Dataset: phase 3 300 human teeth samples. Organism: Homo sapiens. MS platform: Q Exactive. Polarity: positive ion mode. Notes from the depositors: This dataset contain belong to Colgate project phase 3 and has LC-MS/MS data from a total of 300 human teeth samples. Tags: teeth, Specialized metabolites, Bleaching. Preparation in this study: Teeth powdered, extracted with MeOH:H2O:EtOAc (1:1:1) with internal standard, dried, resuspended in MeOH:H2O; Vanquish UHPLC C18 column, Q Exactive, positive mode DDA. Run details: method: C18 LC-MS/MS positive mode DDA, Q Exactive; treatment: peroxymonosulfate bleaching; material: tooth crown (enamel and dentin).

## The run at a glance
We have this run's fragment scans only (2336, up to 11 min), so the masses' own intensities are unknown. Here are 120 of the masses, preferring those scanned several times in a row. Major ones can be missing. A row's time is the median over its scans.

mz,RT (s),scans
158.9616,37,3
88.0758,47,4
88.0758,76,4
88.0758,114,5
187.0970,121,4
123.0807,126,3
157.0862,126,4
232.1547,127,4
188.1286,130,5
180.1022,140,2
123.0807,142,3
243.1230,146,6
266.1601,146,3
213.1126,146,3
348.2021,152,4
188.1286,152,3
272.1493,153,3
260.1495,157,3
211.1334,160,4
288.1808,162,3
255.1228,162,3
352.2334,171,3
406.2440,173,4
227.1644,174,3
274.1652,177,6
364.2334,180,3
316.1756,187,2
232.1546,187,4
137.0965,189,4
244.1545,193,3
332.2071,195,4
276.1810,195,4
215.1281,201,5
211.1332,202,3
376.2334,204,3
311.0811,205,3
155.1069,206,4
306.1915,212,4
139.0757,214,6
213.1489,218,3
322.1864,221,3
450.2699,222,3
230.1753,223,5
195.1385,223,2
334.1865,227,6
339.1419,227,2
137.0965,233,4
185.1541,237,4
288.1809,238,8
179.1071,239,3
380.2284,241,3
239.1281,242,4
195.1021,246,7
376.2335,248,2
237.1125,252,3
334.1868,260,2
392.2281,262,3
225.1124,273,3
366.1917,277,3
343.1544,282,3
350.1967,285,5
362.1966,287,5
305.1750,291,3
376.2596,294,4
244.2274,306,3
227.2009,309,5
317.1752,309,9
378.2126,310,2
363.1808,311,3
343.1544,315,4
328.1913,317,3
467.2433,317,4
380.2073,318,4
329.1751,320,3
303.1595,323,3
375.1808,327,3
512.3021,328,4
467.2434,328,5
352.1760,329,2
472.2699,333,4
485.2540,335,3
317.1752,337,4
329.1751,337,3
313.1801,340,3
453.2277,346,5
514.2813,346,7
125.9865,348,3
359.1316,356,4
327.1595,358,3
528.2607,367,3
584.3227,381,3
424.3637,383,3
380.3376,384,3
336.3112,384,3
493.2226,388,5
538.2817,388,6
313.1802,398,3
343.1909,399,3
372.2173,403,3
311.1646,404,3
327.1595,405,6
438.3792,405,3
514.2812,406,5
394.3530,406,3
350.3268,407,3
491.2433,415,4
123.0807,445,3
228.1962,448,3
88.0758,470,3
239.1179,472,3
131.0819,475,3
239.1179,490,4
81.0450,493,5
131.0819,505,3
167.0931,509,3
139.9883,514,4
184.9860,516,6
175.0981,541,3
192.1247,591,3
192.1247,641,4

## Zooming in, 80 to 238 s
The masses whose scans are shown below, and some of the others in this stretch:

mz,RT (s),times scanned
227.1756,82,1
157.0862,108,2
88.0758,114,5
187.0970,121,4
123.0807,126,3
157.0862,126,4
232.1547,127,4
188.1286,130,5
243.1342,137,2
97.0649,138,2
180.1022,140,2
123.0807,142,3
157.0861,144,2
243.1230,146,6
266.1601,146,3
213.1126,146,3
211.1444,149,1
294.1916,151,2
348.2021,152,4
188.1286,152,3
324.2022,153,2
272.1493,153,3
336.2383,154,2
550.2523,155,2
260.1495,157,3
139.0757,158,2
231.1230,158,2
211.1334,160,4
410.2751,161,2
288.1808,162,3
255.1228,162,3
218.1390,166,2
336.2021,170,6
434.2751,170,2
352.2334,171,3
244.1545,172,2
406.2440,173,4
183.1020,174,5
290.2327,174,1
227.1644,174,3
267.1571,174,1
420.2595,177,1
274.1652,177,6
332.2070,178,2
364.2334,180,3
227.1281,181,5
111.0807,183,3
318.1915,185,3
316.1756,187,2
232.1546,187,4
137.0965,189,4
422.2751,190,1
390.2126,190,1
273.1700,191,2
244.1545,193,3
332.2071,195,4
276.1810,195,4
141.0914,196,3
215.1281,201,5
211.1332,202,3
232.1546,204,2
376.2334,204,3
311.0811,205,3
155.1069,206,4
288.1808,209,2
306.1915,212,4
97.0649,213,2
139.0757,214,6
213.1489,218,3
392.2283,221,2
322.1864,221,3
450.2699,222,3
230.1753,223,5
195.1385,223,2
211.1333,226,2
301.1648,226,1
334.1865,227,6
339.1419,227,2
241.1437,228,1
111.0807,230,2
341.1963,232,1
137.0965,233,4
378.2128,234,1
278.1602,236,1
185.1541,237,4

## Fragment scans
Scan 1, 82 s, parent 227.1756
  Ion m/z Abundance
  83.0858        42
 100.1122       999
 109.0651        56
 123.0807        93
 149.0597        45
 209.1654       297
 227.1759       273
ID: Ion formula C12H23N2O2+; adduct and structure open. Confidence 1.00.
Peak formulas, by exact mass:
227.1759: C12H23N2O2+ (precursor)
209.1654: C12H21N2O+ (loss of H2O)
109.0651: C7H9O+
100.1122: C6H14N+
83.0858: C6H11+

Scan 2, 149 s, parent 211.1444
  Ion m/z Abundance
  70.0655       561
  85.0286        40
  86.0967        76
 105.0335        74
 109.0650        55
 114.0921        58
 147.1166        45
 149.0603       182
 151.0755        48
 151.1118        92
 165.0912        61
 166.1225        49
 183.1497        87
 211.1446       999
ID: Formula C11H18N2O2, ion [M+H]+. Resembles Cyclo(proline-leucine) (CC(C)CC1NC(=O)C2CCCN2C1=O) but not peak for peak; possibly an isomer. (Carboxylic acids and derivatives).
Peak formulas, by exact mass:
211.1446: C11H19N2O2+ (precursor)
183.1497: C10H19N2O+ (loss of CO)
166.1225: C10H16NO+ (loss of CH3NO)
114.0921: C6H12NO+ (loss of C5H7NO)
86.0967: C5H12N+
70.0655: C4H8N+

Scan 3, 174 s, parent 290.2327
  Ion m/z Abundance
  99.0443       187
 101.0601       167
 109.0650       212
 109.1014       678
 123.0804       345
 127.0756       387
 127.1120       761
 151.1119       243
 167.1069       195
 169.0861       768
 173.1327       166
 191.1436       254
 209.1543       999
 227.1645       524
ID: Tentative composition C15H32NO4+. Confidence 0.64.
Peak formulas, by exact mass:
227.1645: C13H23O3+
209.1543: C13H21O2+
191.1436: C13H19O+
173.1327: C13H17+
151.1119: C10H15O+
127.1120: C8H15O+
127.0756: C7H11O2+
109.1014: C8H13+
109.0650: C7H9O+
101.0601: C5H9O2+
99.0443: C5H7O2+

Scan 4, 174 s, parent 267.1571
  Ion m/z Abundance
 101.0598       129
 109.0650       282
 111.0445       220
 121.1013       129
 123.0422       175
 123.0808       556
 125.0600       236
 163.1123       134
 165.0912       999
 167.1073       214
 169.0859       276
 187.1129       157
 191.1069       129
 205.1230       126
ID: Tentative composition C13H24NaO4+. Confidence 0.56.
Peak formulas, by exact mass:
169.0859: C9H13O3+
167.1073: C10H15O2+
165.0912: C10H13O2+
163.1123: C11H15O+
125.0600: C7H9O2+
123.0422: C5H8NaO2+
121.1013: C9H13+
111.0445: C6H7O2+
109.0650: C7H9O+
101.0598: C5H9O2+

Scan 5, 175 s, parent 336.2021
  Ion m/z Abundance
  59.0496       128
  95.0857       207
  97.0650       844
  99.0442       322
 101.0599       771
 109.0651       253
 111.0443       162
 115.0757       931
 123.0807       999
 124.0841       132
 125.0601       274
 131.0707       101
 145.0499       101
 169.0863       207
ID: Ion C15H30NO7+, likely [M+NH4]+ of C15H26O7; structure open. Confidence 0.88.
Peak formulas, by exact mass:
169.0863: C9H13O3+
145.0499: C6H9O4+
131.0707: C6H11O3+
125.0601: C7H9O2+
115.0757: C6H11O2+
111.0443: C6H7O2+
109.0651: C7H9O+
101.0599: C5H9O2+
99.0442: C5H7O2+
97.0650: C6H9O+
95.0857: C7H11+
59.0496: C3H7O+

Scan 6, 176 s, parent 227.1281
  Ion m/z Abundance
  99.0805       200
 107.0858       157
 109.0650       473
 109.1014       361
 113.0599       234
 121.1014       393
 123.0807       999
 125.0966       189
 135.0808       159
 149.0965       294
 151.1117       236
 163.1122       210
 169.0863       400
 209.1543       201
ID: Ion C12H19O4+, likely [M+H]+ of C12H18O4; structure open. Confidence 0.81.
Peak formulas, by exact mass:
169.0863: C9H13O3+ (loss of C3H6O)
163.1122: C11H15O+ (loss of CH2O2 + H2O)
151.1117: C10H15O+ (loss of C2H4O3)
149.0965: C10H13O+ (loss of C2H6O3)
135.0808: C9H11O+ (loss of C3H8O3)
125.0966: C8H13O+
121.1014: C9H13+
113.0599: C6H9O2+
109.1014: C8H13+
109.0650: C7H9O+
107.0858: C8H11+
99.0805: C6H11O+

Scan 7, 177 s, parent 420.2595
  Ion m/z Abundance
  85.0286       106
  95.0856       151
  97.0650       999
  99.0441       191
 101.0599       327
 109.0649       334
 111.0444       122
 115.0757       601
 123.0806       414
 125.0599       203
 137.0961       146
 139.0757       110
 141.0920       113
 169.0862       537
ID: Ion C20H38NO8+, likely [M+NH4]+ of C20H34O8; structure open. Confidence 0.90.
Peak formulas, by exact mass:
169.0862: C9H13O3+
141.0920: C8H13O2+
139.0757: C8H11O2+
137.0961: C9H13O+
125.0599: C7H9O2+
115.0757: C6H11O2+
111.0444: C6H7O2+
109.0649: C7H9O+
101.0599: C5H9O2+
99.0441: C5H7O2+
97.0650: C6H9O+
95.0856: C7H11+
85.0286: C4H5O2+

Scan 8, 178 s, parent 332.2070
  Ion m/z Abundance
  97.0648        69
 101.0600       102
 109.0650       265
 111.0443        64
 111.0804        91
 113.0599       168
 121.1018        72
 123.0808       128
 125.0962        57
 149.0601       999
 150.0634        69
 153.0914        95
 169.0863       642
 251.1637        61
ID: Ion C16H30NO6+, likely [M+NH4]+ of C16H26O6; structure open. A better scan would help confirm this. Confidence 0.82.
Peak formulas, by exact mass:
169.0863: C9H13O3+
153.0914: C9H13O2+
149.0601: C9H9O2+
125.0962: C8H13O+
121.1018: C9H13+
113.0599: C6H9O2+
111.0804: C7H11O+
111.0443: C6H7O2+
109.0650: C7H9O+
101.0600: C5H9O2+
97.0648: C6H9O+

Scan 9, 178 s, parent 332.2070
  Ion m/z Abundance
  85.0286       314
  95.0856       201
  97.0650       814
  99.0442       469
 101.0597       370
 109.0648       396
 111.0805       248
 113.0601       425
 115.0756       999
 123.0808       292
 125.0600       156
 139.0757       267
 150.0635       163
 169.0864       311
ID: Ion C16H30NO6+, likely [M+NH4]+ of C16H26O6; structure open. Confidence 0.85.
Peak formulas, by exact mass:
169.0864: C9H13O3+
139.0757: C8H11O2+
125.0600: C7H9O2+
115.0756: C6H11O2+
113.0601: C6H9O2+
111.0805: C7H11O+
109.0648: C7H9O+
101.0597: C5H9O2+
99.0442: C5H7O2+
97.0650: C6H9O+
95.0856: C7H11+
85.0286: C4H5O2+

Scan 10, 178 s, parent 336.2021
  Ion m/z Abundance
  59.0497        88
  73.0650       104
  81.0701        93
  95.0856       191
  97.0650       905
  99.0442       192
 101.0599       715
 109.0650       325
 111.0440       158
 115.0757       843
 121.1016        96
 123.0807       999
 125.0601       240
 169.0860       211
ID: Ion C15H30NO7+, likely [M+NH4]+ of C15H26O7; structure open. Confidence 0.88.
Peak formulas, by exact mass:
169.0860: C9H13O3+
125.0601: C7H9O2+
121.1016: C9H13+
115.0757: C6H11O2+
111.0440: C6H7O2+
109.0650: C7H9O+
101.0599: C5H9O2+
99.0442: C5H7O2+
97.0650: C6H9O+
95.0856: C7H11+
81.0701: C6H9+
73.0650: C4H9O+
59.0497: C3H7O+

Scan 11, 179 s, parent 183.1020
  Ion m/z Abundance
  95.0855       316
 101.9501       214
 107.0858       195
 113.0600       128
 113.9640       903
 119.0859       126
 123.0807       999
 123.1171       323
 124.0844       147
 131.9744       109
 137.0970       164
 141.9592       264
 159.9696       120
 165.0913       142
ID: Ion C10H15O3+, likely [M+H]+ of C10H14O3; structure open. Confidence 0.81.
Peak formulas, by exact mass:
165.0913: C10H13O2+ (loss of H2O)
137.0970: C9H13O+ (loss of CH2O2)
119.0859: C9H11+ (loss of CH2O2 + H2O)
113.0600: C6H9O2+ (loss of C4H6O)
107.0858: C8H11+ (loss of C2H4O3)
95.0855: C7H11+ (loss of C3H4O3)

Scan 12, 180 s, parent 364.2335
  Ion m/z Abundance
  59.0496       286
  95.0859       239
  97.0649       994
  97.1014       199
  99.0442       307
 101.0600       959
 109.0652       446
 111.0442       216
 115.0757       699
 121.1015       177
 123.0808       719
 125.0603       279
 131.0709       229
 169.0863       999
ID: Ion C17H34NO7+, likely [M+NH4]+ of C17H30O7; structure open. Confidence 0.89.
Peak formulas, by exact mass:
169.0863: C9H13O3+
131.0709: C6H11O3+
125.0603: C7H9O2+
121.1015: C9H13+
115.0757: C6H11O2+
111.0442: C6H7O2+
109.0652: C7H9O+
101.0600: C5H9O2+
99.0442: C5H7O2+
97.1014: C7H13+
97.0649: C6H9O+
95.0859: C7H11+
59.0496: C3H7O+

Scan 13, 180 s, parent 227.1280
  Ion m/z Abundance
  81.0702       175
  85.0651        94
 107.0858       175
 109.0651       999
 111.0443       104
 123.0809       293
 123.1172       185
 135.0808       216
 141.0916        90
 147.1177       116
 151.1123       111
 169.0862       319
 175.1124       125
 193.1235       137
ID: Ion C12H19O4+, likely [M+H]+ of C12H18O4; structure open. Confidence 0.87.
Peak formulas, by exact mass:
169.0862: C9H13O3+ (loss of C3H6O)
151.1123: C10H15O+ (loss of C2H4O3)
147.1177: C11H15+ (loss of CH4O4)
141.0916: C8H13O2+ (loss of C4H6O2)
135.0808: C9H11O+ (loss of C3H8O3)
123.1172: C9H15+
111.0443: C6H7O2+
109.0651: C7H9O+
107.0858: C8H11+
85.0651: C5H9O+
81.0702: C6H9+

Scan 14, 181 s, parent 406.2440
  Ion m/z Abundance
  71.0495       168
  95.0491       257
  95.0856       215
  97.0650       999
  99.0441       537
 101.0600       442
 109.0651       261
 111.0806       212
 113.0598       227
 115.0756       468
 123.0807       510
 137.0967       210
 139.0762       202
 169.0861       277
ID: Ion C19H36NO8+, likely [M+NH4]+ of C19H32O8; structure open. Confidence 0.89.
Peak formulas, by exact mass:
169.0861: C9H13O3+
139.0762: C8H11O2+
137.0967: C9H13O+
115.0756: C6H11O2+
113.0598: C6H9O2+
111.0806: C7H11O+
109.0651: C7H9O+
101.0600: C5H9O2+
99.0441: C5H7O2+
97.0650: C6H9O+
95.0856: C7H11+
95.0491: C6H7O+
71.0495: C4H7O+

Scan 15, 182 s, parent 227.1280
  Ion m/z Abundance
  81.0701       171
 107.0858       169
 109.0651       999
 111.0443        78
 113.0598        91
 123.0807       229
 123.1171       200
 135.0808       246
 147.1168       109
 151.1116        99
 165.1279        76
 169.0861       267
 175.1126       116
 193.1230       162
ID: Ion C12H19O4+, likely [M+H]+ of C12H18O4; structure open. Confidence 0.87.
Peak formulas, by exact mass:
169.0861: C9H13O3+ (loss of C3H6O)
165.1279: C11H17O+ (loss of CH2O3)
151.1116: C10H15O+ (loss of C2H4O3)
147.1168: C11H15+ (loss of CH4O4)
135.0808: C9H11O+ (loss of C3H8O3)
123.1171: C9H15+
113.0598: C6H9O2+
111.0443: C6H7O2+
109.0651: C7H9O+
107.0858: C8H11+
81.0701: C6H9+

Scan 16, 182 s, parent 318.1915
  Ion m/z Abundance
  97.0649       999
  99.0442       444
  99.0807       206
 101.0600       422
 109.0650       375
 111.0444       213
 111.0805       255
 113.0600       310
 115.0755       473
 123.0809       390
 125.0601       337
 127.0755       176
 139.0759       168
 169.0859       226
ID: Ion C15H28NO6+, likely [M+NH4]+ of C15H24O6; structure open. Confidence 0.90.
Peak formulas, by exact mass:
169.0859: C9H13O3+
139.0759: C8H11O2+
127.0755: C7H11O2+
125.0601: C7H9O2+
115.0755: C6H11O2+
113.0600: C6H9O2+
111.0805: C7H11O+
111.0444: C6H7O2+
109.0650: C7H9O+
101.0600: C5H9O2+
99.0807: C6H11O+
99.0442: C5H7O2+
97.0649: C6H9O+

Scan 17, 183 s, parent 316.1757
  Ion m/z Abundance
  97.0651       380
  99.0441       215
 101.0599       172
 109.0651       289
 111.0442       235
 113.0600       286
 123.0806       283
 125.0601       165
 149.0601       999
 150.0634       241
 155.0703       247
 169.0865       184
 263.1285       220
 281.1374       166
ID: Ion C15H26NO6+, likely [M+NH4]+ of C15H22O6; structure open. Confidence 0.88.
Peak formulas, by exact mass:
263.1285: C15H19O4+ (loss of 2 H2O + NH3)
169.0865: C9H13O3+
155.0703: C8H11O3+
149.0601: C9H9O2+
125.0601: C7H9O2+
113.0600: C6H9O2+
111.0442: C6H7O2+
109.0651: C7H9O+
101.0599: C5H9O2+
99.0441: C5H7O2+
97.0651: C6H9O+

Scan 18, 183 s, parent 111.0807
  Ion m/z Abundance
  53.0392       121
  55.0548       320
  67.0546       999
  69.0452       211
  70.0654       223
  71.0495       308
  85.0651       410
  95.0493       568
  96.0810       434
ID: By mass alone: 95.0493 C6H7O+, 85.0651 C5H9O+, 71.0495 C4H7O+, 70.0654 C4H8N+, 69.0452 C3H5N2+, 67.0546 C5H7+, 55.0548 C4H7+, 53.0392 C4H5+. Commonly read as 70.0654 (proline immonium), though other structures fit.

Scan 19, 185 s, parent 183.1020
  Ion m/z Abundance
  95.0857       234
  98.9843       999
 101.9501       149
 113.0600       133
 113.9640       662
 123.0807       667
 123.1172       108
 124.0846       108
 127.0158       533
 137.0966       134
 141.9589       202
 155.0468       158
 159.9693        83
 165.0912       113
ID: Ion C10H15O3+, likely [M+H]+ of C10H14O3; structure open. Some main peaks are unassigned, so the spectrum may be mixed.

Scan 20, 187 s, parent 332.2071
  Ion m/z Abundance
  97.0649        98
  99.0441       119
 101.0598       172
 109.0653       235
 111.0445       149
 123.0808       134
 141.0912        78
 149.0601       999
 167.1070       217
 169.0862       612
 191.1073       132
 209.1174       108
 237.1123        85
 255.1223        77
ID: Ion C16H30NO6+, likely [M+NH4]+ of C16H26O6; structure open. A better scan would help confirm this. Confidence 0.82.
Peak formulas, by exact mass:
237.1123: C13H17O4+
169.0862: C9H13O3+
167.1070: C10H15O2+
149.0601: C9H9O2+
141.0912: C8H13O2+
111.0445: C6H7O2+
109.0653: C7H9O+
101.0598: C5H9O2+
99.0441: C5H7O2+
97.0649: C6H9O+

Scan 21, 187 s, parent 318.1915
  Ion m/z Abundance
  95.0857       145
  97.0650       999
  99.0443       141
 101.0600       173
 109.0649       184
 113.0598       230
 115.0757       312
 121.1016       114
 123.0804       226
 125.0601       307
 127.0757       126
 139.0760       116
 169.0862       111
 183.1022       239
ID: Ion C15H28NO6+, likely [M+NH4]+ of C15H24O6; structure open. Confidence 0.85.
Structure candidates for C15H24O6 [M+NH4]+, most likely first:
CC=COC1C(C2COC(C)(C)O2)OC2OC(C)(C)OC21 (11%)
something else (89%)
Peak formulas, by exact mass:
183.1022: C10H15O3+
169.0862: C9H13O3+
139.0760: C8H11O2+
127.0757: C7H11O2+
125.0601: C7H9O2+
121.1016: C9H13+
115.0757: C6H11O2+
113.0598: C6H9O2+
109.0649: C7H9O+
101.0600: C5H9O2+
99.0443: C5H7O2+
97.0650: C6H9O+
95.0857: C7H11+

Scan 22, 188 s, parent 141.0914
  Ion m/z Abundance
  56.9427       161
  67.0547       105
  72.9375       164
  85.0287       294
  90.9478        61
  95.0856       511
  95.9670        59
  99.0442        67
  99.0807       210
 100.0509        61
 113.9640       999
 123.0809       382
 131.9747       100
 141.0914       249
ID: Ion C8H13O2+, likely [M+H]+ of C8H12O2; structure open. Confidence 0.89.
Structure candidates for C8H12O2 [M+H]+, most likely first:
6-methylhept-5-ene-2,4-dione, CC(=O)CC(=O)C=C(C)C (19%)
Dimedone, CC1(C)CC(=O)CC(=O)C1 (10%)
2,2,6-trimethyl-3H-pyran-4-one, CC1=CC(=O)CC(C)(C)O1 (7%)
something else (64%)
Peak formulas, by exact mass:
141.0914: C8H13O2+ (precursor)
99.0807: C6H11O+ (loss of C2H2O)
99.0442: C5H7O2+ (loss of C3H6)
95.0856: C7H11+ (loss of CH2O2)
85.0287: C4H5O2+ (loss of C4H8)
67.0547: C5H7+ (loss of C3H6O2)

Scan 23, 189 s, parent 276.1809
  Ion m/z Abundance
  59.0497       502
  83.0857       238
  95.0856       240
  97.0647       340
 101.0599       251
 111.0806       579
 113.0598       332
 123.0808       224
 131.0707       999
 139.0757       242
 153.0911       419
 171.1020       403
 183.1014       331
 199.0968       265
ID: Ion C13H26NO5+, likely [M+NH4]+ of C13H22O5; structure open. Confidence 0.88.
Peak formulas, by exact mass:
199.0968: C10H15O4+
183.1014: C10H15O3+
171.1020: C9H15O3+
139.0757: C8H11O2+
131.0707: C6H11O3+
113.0598: C6H9O2+
111.0806: C7H11O+
101.0599: C5H9O2+
97.0647: C6H9O+
95.0856: C7H11+
83.0857: C6H11+
59.0497: C3H7O+

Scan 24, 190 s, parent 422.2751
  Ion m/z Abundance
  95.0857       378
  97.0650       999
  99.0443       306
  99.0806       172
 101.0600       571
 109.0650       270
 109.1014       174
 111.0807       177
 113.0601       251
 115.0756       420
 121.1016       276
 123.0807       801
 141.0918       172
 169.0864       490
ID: Ion C20H40NO8+, likely [M+NH4]+ of C20H36O8; structure open. Confidence 0.76.
Peak formulas, by exact mass:
169.0864: C9H13O3+
141.0918: C8H13O2+
121.1016: C9H13+
115.0756: C6H11O2+
113.0601: C6H9O2+
111.0807: C7H11O+
109.1014: C8H13+
109.0650: C7H9O+
101.0600: C5H9O2+
99.0806: C6H11O+
99.0443: C5H7O2+
97.0650: C6H9O+
95.0857: C7H11+

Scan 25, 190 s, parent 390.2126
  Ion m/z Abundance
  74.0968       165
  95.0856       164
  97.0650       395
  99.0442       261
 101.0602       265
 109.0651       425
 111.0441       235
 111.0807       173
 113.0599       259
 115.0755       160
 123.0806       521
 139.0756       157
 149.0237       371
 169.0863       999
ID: Ion C18H32NO8+, likely [M+NH4]+ of C18H28O8; structure open. Confidence 0.85.
Peak formulas, by exact mass:
169.0863: C9H13O3+
149.0237: C8H5O3+
139.0756: C8H11O2+
115.0755: C6H11O2+
113.0599: C6H9O2+
111.0807: C7H11O+
111.0441: C6H7O2+
109.0651: C7H9O+
101.0602: C5H9O2+
99.0442: C5H7O2+
97.0650: C6H9O+
95.0856: C7H11+

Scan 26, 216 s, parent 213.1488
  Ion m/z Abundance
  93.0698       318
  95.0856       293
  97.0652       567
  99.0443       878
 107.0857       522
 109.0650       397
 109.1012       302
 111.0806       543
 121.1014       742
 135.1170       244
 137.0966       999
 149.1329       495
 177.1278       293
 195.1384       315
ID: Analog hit: 12-Hydroxy lauric acid | O=C(O)CCCCCCCCCCCO | [M+H-H2O]+ | delta +13.9793 | +O -H2. 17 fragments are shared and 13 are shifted. That gives C12H21O3+. The formula is firmer than the structure.
Peak formulas, by exact mass:
195.1384: C12H19O2+ (loss of H2O)
177.1278: C12H17O+ (loss of 2 H2O)
137.0966: C9H13O+ (loss of C3H8O2)
135.1170: C10H15+ (loss of C2H6O3)
121.1014: C9H13+ (loss of C3H8O3)
111.0806: C7H11O+
109.1012: C8H13+
109.0650: C7H9O+
107.0857: C8H11+
99.0443: C5H7O2+
97.0652: C6H9O+
95.0856: C7H11+
93.0698: C7H9+

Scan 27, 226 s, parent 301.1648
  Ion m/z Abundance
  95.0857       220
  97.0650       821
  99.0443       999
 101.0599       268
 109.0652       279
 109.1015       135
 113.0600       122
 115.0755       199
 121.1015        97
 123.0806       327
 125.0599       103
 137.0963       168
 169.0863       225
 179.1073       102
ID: Ion formula C15H25O6+; adduct and structure open. Confidence 0.92.
Peak formulas, by exact mass:
179.1073: C11H15O2+
169.0863: C9H13O3+
137.0963: C9H13O+
125.0599: C7H9O2+
121.1015: C9H13+
115.0755: C6H11O2+
113.0600: C6H9O2+
109.1015: C8H13+
109.0652: C7H9O+
101.0599: C5H9O2+
99.0443: C5H7O2+
97.0650: C6H9O+
95.0857: C7H11+

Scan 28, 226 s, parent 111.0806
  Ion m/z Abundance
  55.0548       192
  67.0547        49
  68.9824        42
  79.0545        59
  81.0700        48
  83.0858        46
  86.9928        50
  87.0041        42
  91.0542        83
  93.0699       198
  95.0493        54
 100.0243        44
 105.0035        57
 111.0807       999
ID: Ion C7H11O+, likely [M+H]+ of C7H10O; structure open. Confidence 0.77.
Structure candidates, most likely first:
Cyclohexanecarboxylic acid, O=C(O)C1CCCCC1 as [M+H-H2O]+ (15%)
cyclohexylidenemethanone, O=C=C1CCCCC1 as [M+H]+ (11%)
something else (74%)
Peak formulas, by exact mass:
111.0807: C7H11O+ (precursor)
95.0493: C6H7O+ (loss of CH4)
93.0699: C7H9+ (loss of H2O)
83.0858: C6H11+ (loss of CO)
81.0700: C6H9+ (loss of CH2O)
79.0545: C6H7+ (loss of CH4O)
67.0547: C5H7+ (loss of C2H4O)
55.0548: C4H7+ (loss of C3H4O)

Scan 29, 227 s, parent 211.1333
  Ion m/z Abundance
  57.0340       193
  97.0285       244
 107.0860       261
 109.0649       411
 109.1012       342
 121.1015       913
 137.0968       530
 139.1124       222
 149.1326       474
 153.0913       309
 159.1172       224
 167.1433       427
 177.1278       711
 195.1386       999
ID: Ion formula C12H19O3+; adduct and structure open. Confidence 0.99.
Peak formulas, by exact mass:
167.1433: C11H19O+ (loss of CO2)
153.0913: C9H13O2+ (loss of C3H6O)
149.1326: C11H17+ (loss of CH2O3)
139.1124: C9H15O+ (loss of C3H4O2)
137.0968: C9H13O+ (loss of C3H6O2)
121.1015: C9H13+ (loss of C3H6O3)
109.1012: C8H13+
109.0649: C7H9O+
107.0860: C8H11+
97.0285: C5H5O2+
57.0340: C3H5O+

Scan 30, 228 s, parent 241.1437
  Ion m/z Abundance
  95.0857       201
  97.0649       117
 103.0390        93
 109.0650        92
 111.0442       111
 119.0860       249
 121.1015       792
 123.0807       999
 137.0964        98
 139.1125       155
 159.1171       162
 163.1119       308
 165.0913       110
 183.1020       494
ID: Ion C13H21O4+, likely [M+H]+ of C13H20O4; structure open. Confidence 0.80.
Peak formulas, by exact mass:
183.1020: C10H15O3+ (loss of C3H6O)
165.0913: C10H13O2+ (loss of C3H8O2)
163.1119: C11H15O+ (loss of C2H6O3)
159.1171: C12H15+
139.1125: C9H15O+
137.0964: C9H13O+
121.1015: C9H13+
119.0860: C9H11+
111.0442: C6H7O2+
109.0650: C7H9O+
103.0390: C4H7O3+
97.0649: C6H9O+
95.0857: C7H11+

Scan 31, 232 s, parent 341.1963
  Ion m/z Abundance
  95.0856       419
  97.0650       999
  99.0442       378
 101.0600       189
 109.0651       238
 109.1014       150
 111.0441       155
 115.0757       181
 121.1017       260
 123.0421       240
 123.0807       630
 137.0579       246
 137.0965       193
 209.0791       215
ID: Tentative composition C18H29O6+. Confidence 0.80.
Peak formulas, by exact mass:
137.0965: C9H13O+
121.1017: C9H13+
115.0757: C6H11O2+
111.0441: C6H7O2+
109.1014: C8H13+
109.0651: C7H9O+
101.0600: C5H9O2+
99.0442: C5H7O2+
97.0650: C6H9O+
95.0856: C7H11+

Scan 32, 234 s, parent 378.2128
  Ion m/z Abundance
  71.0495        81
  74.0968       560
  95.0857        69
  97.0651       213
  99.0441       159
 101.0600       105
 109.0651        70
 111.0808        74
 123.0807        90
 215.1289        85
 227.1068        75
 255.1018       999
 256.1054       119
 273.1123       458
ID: Tentative composition C17H32NO8+. A better scan would help confirm this. Some main peaks are unassigned, so the spectrum may be mixed.

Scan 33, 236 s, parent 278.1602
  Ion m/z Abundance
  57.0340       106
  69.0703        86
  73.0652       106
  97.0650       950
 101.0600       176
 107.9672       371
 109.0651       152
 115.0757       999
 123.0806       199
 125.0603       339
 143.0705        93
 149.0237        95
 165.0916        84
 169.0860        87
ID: Ion C12H24NO6+, likely [M+NH4]+ of C12H20O6; structure open. Confidence 0.90.
Peak formulas, by exact mass:
169.0860: C9H13O3+
165.0916: C10H13O2+
149.0237: C8H5O3+
143.0705: C7H11O3+
125.0603: C7H9O2+
115.0757: C6H11O2+
109.0651: C7H9O+
101.0600: C5H9O2+
97.0650: C6H9O+
73.0652: C4H9O+
69.0703: C5H9+
57.0340: C3H5O+

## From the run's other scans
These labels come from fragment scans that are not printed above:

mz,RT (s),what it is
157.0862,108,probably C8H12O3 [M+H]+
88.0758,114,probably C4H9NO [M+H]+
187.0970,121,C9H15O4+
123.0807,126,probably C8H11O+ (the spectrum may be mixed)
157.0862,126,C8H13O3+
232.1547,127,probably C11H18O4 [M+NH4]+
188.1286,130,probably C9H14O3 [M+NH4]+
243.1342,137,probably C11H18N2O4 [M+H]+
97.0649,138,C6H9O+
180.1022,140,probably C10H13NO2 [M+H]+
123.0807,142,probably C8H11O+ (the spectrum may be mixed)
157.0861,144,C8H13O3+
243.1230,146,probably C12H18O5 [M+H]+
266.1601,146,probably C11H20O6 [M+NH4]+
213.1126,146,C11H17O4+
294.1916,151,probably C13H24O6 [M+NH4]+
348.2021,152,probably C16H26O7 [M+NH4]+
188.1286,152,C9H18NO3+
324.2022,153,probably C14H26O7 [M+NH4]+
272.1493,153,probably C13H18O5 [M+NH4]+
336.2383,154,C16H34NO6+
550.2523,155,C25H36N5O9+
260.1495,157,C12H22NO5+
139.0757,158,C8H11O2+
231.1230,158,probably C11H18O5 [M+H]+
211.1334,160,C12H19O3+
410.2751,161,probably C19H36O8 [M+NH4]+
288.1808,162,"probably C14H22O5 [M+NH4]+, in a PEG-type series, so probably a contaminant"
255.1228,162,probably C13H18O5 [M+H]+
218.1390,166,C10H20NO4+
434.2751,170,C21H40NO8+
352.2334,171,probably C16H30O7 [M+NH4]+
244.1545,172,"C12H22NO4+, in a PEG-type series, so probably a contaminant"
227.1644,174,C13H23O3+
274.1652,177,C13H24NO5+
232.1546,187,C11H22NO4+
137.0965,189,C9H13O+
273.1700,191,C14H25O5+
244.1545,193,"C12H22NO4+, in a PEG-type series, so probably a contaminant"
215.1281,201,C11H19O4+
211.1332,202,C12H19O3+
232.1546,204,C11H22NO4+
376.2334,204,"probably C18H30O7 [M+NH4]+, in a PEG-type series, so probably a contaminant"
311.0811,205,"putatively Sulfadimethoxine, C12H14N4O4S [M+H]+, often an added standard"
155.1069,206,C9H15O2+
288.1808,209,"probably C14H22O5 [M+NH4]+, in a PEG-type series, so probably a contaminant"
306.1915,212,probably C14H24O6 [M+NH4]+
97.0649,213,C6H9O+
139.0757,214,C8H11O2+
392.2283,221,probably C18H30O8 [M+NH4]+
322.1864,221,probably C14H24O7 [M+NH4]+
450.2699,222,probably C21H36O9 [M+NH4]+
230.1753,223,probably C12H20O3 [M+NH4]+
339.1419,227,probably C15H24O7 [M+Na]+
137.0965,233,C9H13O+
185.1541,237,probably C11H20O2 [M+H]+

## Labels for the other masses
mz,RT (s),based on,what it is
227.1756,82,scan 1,C12H23N2O2+
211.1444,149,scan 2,"tentatively Cyclo(proline-leucine) or an isomer, C11H18N2O2 [M+H]+"
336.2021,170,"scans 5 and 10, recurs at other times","probably C15H26O7 [M+NH4]+ (perhaps background, or a peak's tail)"
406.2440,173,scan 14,probably C19H32O8 [M+NH4]+
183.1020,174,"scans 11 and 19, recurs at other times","probably C10H14O3 [M+H]+ (perhaps background, or a peak's tail)"
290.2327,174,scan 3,tentatively C15H32NO4+
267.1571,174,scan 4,tentatively C13H24NaO4+
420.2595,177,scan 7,"probably C20H34O8 [M+NH4]+, in a PEG-type series, so probably a contaminant"
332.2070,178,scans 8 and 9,"probably C16H26O6 [M+NH4]+, in a PEG-type series, so probably a contaminant"
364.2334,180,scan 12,probably C17H30O7 [M+NH4]+
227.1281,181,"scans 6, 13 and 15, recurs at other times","probably C12H18O4 [M+H]+ (perhaps background, or a peak's tail)"
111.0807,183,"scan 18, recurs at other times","unassigned (perhaps background, or a peak's tail)"
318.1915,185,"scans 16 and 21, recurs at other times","probably C15H24O6 [M+NH4]+ (perhaps background, or a peak's tail)"
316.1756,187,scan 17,probably C15H22O6 [M+NH4]+
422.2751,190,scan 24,probably C20H36O8 [M+NH4]+
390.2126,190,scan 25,probably C18H28O8 [M+NH4]+
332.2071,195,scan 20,"probably C16H26O6 [M+NH4]+, in a PEG-type series, so probably a contaminant"
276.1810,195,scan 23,probably C13H22O5 [M+NH4]+
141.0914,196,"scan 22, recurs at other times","probably C8H12O2 [M+H]+ (perhaps background, or a peak's tail)"
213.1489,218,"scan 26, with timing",probably [M+H]+ of the molecule that gives 230.1753 (C12H20O3)
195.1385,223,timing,probably [M+H-H2O]+ of the molecule that gives 230.1753 (C12H20O3)
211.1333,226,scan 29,C12H19O3+
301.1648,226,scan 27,C15H25O6+
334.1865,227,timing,probably [M+NH4]+ of the molecule that gives 339.1419 (C15H24O7)
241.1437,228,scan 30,probably C13H20O4 [M+H]+
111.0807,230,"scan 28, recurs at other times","probably C7H10O [M+H]+ (perhaps background, or a peak's tail)"
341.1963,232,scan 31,tentatively C18H29O6+
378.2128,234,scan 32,tentatively C17H32NO8+ (the spectrum may be mixed)
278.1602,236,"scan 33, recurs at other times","probably C12H20O6 [M+NH4]+ (perhaps background, or a peak's tail)"

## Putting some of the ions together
- At 223 s, 3 masses probably come from one molecule, C12H20O3: 230.1753 [M+NH4]+, 213.1489 [M+H]+ and 195.1385 [M+H-H2O]+.
- At 227 s, 2 masses probably come from one molecule, C15H24O7: 339.1419 [M+Na]+ and 334.1865 [M+NH4]+.